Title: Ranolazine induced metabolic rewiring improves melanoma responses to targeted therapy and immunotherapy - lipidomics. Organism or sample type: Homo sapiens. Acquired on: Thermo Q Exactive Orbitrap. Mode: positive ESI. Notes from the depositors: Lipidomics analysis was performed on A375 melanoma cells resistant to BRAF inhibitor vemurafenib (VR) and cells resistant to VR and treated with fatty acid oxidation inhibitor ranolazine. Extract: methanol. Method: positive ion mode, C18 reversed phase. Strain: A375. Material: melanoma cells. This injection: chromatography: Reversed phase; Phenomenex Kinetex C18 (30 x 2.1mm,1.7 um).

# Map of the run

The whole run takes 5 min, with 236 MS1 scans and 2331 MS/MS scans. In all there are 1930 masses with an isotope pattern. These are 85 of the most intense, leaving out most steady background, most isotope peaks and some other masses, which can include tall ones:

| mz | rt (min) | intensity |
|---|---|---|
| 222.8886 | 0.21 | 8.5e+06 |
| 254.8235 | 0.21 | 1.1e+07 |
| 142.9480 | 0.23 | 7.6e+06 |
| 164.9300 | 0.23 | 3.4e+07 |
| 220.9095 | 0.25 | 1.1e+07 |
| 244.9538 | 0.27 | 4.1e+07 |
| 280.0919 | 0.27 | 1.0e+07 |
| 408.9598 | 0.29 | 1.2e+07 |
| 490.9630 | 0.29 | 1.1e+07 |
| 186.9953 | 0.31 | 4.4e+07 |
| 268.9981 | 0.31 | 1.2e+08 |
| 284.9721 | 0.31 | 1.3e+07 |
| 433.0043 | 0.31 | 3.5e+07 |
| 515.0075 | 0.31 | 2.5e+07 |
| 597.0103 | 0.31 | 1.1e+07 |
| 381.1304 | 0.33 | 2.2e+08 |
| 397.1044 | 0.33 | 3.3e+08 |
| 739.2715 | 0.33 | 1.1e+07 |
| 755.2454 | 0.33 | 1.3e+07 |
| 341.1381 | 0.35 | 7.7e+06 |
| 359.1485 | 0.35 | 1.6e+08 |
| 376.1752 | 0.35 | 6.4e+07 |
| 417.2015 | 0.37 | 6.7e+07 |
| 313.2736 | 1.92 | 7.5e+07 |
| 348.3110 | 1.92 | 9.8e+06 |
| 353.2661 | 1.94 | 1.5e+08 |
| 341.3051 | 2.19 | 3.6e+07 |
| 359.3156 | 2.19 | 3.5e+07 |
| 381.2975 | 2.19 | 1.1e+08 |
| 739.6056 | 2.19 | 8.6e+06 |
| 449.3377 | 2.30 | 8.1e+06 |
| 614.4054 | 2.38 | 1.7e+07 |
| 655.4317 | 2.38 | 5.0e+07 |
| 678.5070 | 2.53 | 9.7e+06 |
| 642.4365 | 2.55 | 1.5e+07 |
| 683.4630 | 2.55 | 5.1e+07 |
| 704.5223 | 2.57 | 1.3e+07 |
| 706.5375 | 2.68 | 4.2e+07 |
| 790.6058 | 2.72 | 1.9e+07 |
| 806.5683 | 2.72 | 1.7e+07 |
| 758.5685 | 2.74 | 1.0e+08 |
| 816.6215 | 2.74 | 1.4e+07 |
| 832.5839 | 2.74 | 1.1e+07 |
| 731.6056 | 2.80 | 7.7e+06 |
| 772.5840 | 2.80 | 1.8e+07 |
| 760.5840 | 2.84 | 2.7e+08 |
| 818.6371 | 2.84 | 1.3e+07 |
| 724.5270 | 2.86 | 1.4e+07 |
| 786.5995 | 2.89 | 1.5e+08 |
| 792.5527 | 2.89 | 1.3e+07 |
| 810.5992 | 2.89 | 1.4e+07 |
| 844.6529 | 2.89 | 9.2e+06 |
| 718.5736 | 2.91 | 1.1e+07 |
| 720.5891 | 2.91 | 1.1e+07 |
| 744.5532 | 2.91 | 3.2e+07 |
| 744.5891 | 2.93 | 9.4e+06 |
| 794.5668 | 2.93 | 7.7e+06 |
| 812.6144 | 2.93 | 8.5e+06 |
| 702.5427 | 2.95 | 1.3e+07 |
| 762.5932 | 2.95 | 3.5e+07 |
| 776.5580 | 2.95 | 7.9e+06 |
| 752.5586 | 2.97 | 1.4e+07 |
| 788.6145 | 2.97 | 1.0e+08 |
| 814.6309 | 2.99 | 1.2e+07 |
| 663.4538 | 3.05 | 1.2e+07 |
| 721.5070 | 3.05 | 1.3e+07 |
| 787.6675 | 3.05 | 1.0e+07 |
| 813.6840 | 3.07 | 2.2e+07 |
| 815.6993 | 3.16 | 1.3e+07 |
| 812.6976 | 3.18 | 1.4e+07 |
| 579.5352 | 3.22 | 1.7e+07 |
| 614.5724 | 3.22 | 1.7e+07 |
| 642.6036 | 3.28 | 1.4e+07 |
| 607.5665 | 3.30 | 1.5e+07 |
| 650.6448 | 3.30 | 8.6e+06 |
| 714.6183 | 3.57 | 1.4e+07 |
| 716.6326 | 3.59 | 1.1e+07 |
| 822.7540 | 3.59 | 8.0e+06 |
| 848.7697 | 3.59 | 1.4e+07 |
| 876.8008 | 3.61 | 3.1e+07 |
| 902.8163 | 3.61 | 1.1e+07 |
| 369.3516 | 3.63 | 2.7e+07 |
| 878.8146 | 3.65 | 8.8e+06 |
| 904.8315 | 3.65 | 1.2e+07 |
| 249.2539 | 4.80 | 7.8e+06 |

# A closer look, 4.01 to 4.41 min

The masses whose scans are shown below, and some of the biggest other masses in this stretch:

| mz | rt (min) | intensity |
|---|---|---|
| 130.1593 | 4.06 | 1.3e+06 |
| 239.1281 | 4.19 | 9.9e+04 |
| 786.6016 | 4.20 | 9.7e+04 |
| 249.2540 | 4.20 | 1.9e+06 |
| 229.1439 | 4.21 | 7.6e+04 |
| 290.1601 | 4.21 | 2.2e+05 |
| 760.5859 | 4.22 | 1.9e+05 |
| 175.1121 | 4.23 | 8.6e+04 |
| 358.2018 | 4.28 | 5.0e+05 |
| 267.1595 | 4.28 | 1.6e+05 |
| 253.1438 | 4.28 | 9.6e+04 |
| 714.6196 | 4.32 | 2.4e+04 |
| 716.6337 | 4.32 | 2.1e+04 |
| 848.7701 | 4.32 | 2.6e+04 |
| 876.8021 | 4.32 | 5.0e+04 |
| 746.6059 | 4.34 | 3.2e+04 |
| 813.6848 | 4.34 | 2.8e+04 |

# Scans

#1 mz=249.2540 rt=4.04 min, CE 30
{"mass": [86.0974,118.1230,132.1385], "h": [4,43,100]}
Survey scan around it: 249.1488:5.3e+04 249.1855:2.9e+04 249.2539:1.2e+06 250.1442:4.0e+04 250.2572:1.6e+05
Small ions: 132.1385 C7H18NO+, 118.1230 C6H16NO+.

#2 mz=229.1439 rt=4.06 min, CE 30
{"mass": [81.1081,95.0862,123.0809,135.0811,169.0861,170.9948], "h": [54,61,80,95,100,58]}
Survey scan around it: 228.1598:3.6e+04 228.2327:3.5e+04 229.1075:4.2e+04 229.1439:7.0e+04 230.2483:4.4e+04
Ion formula probably C12H21O4+. Estimated probability 0.74. The spectrum may be mixed.
Annotated peaks: 169.0861: C9H13O3+ loss of C3H8O | 135.0811: C9H11O+ | 123.0809: C8H11O+ | 95.0862: C7H11+

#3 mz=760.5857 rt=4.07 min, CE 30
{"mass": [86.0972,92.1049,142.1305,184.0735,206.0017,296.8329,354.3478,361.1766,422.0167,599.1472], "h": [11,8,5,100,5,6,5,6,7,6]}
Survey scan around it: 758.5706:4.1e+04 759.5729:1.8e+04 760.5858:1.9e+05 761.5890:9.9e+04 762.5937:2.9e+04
[M+H]+ of PC 34:1, C42H82NO8P (rule-based lipid annotation).
Annotated peaks: 206.0017: C9H5NO3P+ | 184.0735: C5H15NO4P+ | 86.0972: C5H12N+

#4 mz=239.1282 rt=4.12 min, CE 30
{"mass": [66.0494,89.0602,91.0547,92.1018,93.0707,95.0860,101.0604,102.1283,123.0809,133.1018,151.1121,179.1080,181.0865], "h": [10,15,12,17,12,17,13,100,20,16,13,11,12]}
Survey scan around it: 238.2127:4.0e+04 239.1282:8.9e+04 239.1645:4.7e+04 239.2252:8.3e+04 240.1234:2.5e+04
Composition C13H19O4+; not identified further. Possibly formed in the source. Estimated probability 0.96. The spectrum may be mixed.
Annotated peaks: 181.0865: C10H13O3+ loss of C3H6O | 179.1080: C11H15O2+ loss of C2H4O2 | 151.1121: C10H15O+ loss of C3H4O3 | 133.1018: C10H13+ | 123.0809: C8H11O+ | 101.0604: C5H9O2+ | 95.0860: C7H11+ | 93.0707: C7H9+ | 91.0547: C7H7+ | 89.0602: C4H9O2+

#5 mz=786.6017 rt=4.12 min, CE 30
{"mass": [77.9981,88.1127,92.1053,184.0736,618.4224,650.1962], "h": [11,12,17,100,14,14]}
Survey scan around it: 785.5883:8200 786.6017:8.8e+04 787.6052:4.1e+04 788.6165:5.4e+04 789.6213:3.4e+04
Fragments are those of a phosphatidylcholine. Mass fits PC 36:2, C44H84NO8P, as [M+H]+.
Annotated peaks: 184.0736: C5H15NO4P+ | 88.1127: C5H14N+ | 77.9981: C4NO+

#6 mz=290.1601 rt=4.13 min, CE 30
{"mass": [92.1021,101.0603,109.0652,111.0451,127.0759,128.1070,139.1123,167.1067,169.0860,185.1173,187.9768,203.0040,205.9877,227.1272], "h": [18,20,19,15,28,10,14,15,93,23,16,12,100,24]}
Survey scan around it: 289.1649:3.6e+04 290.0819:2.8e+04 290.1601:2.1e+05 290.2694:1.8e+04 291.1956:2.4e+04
Ion formula probably C13H24NO6+. This spectrum alone may not be enough to confirm it. Estimated probability 0.82.
Annotated peaks: 185.1173: C10H17O3+ | 169.0860: C9H13O3+ | 167.1067: C10H15O2+ | 139.1123: C9H15O+ | 127.0759: C7H11O2+ | 111.0451: C6H7O2+ | 109.0652: C7H9O+ | 101.0603: C5H9O2+

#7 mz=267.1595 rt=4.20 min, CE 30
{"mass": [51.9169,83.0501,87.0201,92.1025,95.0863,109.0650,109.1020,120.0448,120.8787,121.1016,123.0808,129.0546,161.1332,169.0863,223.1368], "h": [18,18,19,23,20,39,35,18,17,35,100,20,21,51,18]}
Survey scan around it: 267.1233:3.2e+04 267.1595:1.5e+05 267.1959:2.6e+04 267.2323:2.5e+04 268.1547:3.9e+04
Composition C15H23O4+; not identified further. Estimated probability 1.00.
Annotated peaks: 169.0863: C9H13O3+ loss of C6H10O | 161.1332: C12H17+ | 129.0546: C6H9O3+ | 123.0808: C8H11O+ | 121.1016: C9H13+ | 109.1020: C8H13+ | 109.0650: C7H9O+ | 95.0863: C7H11+ | 83.0501: C5H7O+

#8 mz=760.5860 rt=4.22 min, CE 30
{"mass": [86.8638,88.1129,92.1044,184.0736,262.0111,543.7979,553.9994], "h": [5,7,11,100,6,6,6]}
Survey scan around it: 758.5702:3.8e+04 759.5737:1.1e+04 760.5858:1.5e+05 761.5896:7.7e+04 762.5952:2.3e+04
Fragments are those of a phosphatidylcholine. Mass fits PC 34:1, C42H82NO8P, as [M+H]+.
Annotated peaks: 184.0736: C5H15NO4P+ | 88.1129: C5H14N+

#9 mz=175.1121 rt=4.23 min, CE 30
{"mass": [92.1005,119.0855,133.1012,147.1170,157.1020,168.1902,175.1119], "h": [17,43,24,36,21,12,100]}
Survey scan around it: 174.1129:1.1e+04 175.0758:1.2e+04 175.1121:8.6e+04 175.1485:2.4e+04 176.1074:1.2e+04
Composition C12H15O+; not identified further. Estimated probability 0.97.
Annotated peaks: 175.1119: precursor | 157.1020: C12H13+ loss of H2O | 147.1170: C11H15+ loss of CO | 133.1012: C10H13+ loss of C2H2O | 119.0855: C9H11+ loss of C3H4O

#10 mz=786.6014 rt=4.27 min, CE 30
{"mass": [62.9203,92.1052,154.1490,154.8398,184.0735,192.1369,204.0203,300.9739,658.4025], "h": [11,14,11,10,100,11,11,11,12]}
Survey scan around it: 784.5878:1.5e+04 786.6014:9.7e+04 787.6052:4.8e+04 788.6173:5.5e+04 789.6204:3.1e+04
Fragments are those of a phosphatidylcholine. Mass fits PC 36:2, C44H84NO8P, as [M+H]+.
Annotated peaks: 204.0203: C7H9O5P+• | 184.0735: C5H15NO4P+

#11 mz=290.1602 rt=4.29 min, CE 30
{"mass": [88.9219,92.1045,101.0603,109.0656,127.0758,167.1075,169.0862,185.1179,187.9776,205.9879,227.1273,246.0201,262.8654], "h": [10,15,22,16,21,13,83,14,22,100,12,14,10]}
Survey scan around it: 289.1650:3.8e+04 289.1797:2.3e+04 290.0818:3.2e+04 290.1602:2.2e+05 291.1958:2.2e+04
Ion formula probably C13H24NO6+. This spectrum alone may not be enough to confirm it.

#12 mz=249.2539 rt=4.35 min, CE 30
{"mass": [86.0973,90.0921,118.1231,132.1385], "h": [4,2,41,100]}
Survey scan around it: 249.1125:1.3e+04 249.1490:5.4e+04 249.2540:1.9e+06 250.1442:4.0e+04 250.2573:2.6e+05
Small ions: 132.1385 C7H18NO+, 118.1231 C6H16NO+.

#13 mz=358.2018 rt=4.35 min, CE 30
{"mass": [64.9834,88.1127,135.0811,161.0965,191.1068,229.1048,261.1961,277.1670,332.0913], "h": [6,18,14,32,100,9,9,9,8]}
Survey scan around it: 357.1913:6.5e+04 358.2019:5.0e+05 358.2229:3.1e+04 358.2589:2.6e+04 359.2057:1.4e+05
Bisphenol A diglycidyl ether, CC(C)(c1ccc(OCC2CO2)cc1)c1ccc(OCC2CO2)cc1; C21H24O4, [M+NH4]+. No standard was run. Estimated probability 0.91.
Chance of each structure for C21H24O4 [M+NH4]+: Bisphenol A diglycidyl ether, CC(C)(c1ccc(OCC2CO2)cc1)c1ccc(OCC2CO2)cc1 0.91 | not listed 0.09
Annotated peaks: 191.1068: C12H15O2+ (*C(C)(C)c1ccc(OCC2CO2)cc1) | 161.0965: C11H13O+ | 135.0811: C9H11O+

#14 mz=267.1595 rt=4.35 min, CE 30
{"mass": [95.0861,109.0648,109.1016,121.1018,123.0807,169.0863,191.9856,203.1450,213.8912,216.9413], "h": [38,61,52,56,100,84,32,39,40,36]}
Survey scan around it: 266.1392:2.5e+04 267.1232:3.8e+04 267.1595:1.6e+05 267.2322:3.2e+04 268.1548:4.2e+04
Composition C15H23O4+; not identified further. Estimated probability 0.97.
Chance of each structure for C15H22O4 [M+H]+: CC1=COC2OC3(C)CCC4C(C)CCC1C24OO3 0.13 | not listed 0.87
Annotated peaks: 203.1450: C14H19O+ loss of CH2O2 + H2O | 169.0863: C9H13O3+ loss of C6H10O | 123.0807: C8H11O+ | 121.1018: C9H13+ | 109.1016: C8H13+ | 109.0648: C7H9O+ | 95.0861: C7H11+

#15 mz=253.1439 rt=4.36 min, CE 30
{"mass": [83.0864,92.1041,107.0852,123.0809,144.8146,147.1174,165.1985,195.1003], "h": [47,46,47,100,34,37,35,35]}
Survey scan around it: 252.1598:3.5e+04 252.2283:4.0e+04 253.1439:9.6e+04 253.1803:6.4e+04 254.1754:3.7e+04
Ion formula probably C14H21O4+. This scan alone may not settle the call. Estimated probability 0.82. The spectrum may be mixed.
Annotated peaks: 147.1174: C11H15+ | 123.0809: C8H11O+ | 107.0852: C8H11+ | 83.0864: C6H11+

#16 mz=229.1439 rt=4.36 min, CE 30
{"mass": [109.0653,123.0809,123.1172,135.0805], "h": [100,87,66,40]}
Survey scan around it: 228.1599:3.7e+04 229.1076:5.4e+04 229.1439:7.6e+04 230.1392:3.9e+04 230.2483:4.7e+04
Ion C12H21O4+, likely [M+H]+ of C12H20O4; structure open. Estimated probability 0.87. The spectrum may be mixed.
Annotated peaks: 135.0805: C9H11O+ | 123.1172: C9H15+ | 123.0809: C8H11O+ | 109.0653: C7H9O+

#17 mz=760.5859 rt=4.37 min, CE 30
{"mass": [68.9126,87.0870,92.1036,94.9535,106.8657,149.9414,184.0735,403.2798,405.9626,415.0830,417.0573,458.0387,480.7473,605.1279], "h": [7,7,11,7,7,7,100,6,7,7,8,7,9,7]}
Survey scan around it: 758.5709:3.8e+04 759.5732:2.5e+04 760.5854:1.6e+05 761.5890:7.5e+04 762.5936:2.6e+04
Lipid: PC 34:1 (C42H82NO8P, [M+H]+).
Annotated peaks: 184.0735: C5H15NO4P+ | 94.9535: O4P+

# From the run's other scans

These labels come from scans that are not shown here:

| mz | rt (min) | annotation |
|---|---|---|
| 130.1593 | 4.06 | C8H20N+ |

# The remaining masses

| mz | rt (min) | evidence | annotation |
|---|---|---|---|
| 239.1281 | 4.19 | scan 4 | probably C13H19O4+ (the spectrum may be mixed) |
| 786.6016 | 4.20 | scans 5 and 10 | PC 36:2, C44H84NO8P [M+H]+ |
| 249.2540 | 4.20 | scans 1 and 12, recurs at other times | no label (perhaps background, or a peak's tail) |
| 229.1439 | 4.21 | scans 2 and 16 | probably C12H20O4 [M+H]+ (the spectrum may be mixed) |
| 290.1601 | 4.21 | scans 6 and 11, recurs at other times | tentatively C13H24NO6+ (perhaps background, or a peak's tail) |
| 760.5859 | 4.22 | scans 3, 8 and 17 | PC 34:1, C42H82NO8P [M+H]+ |
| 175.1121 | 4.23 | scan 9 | C12H15O+ |
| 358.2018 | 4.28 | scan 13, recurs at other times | Bisphenol A diglycidyl ether, C21H24O4 [M+NH4]+, usually a lab contaminant (perhaps background, or a peak's tail) |
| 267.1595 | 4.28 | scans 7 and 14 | C15H23O4+ |
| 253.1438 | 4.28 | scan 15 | tentatively C14H21O4+ (the spectrum may be mixed) |
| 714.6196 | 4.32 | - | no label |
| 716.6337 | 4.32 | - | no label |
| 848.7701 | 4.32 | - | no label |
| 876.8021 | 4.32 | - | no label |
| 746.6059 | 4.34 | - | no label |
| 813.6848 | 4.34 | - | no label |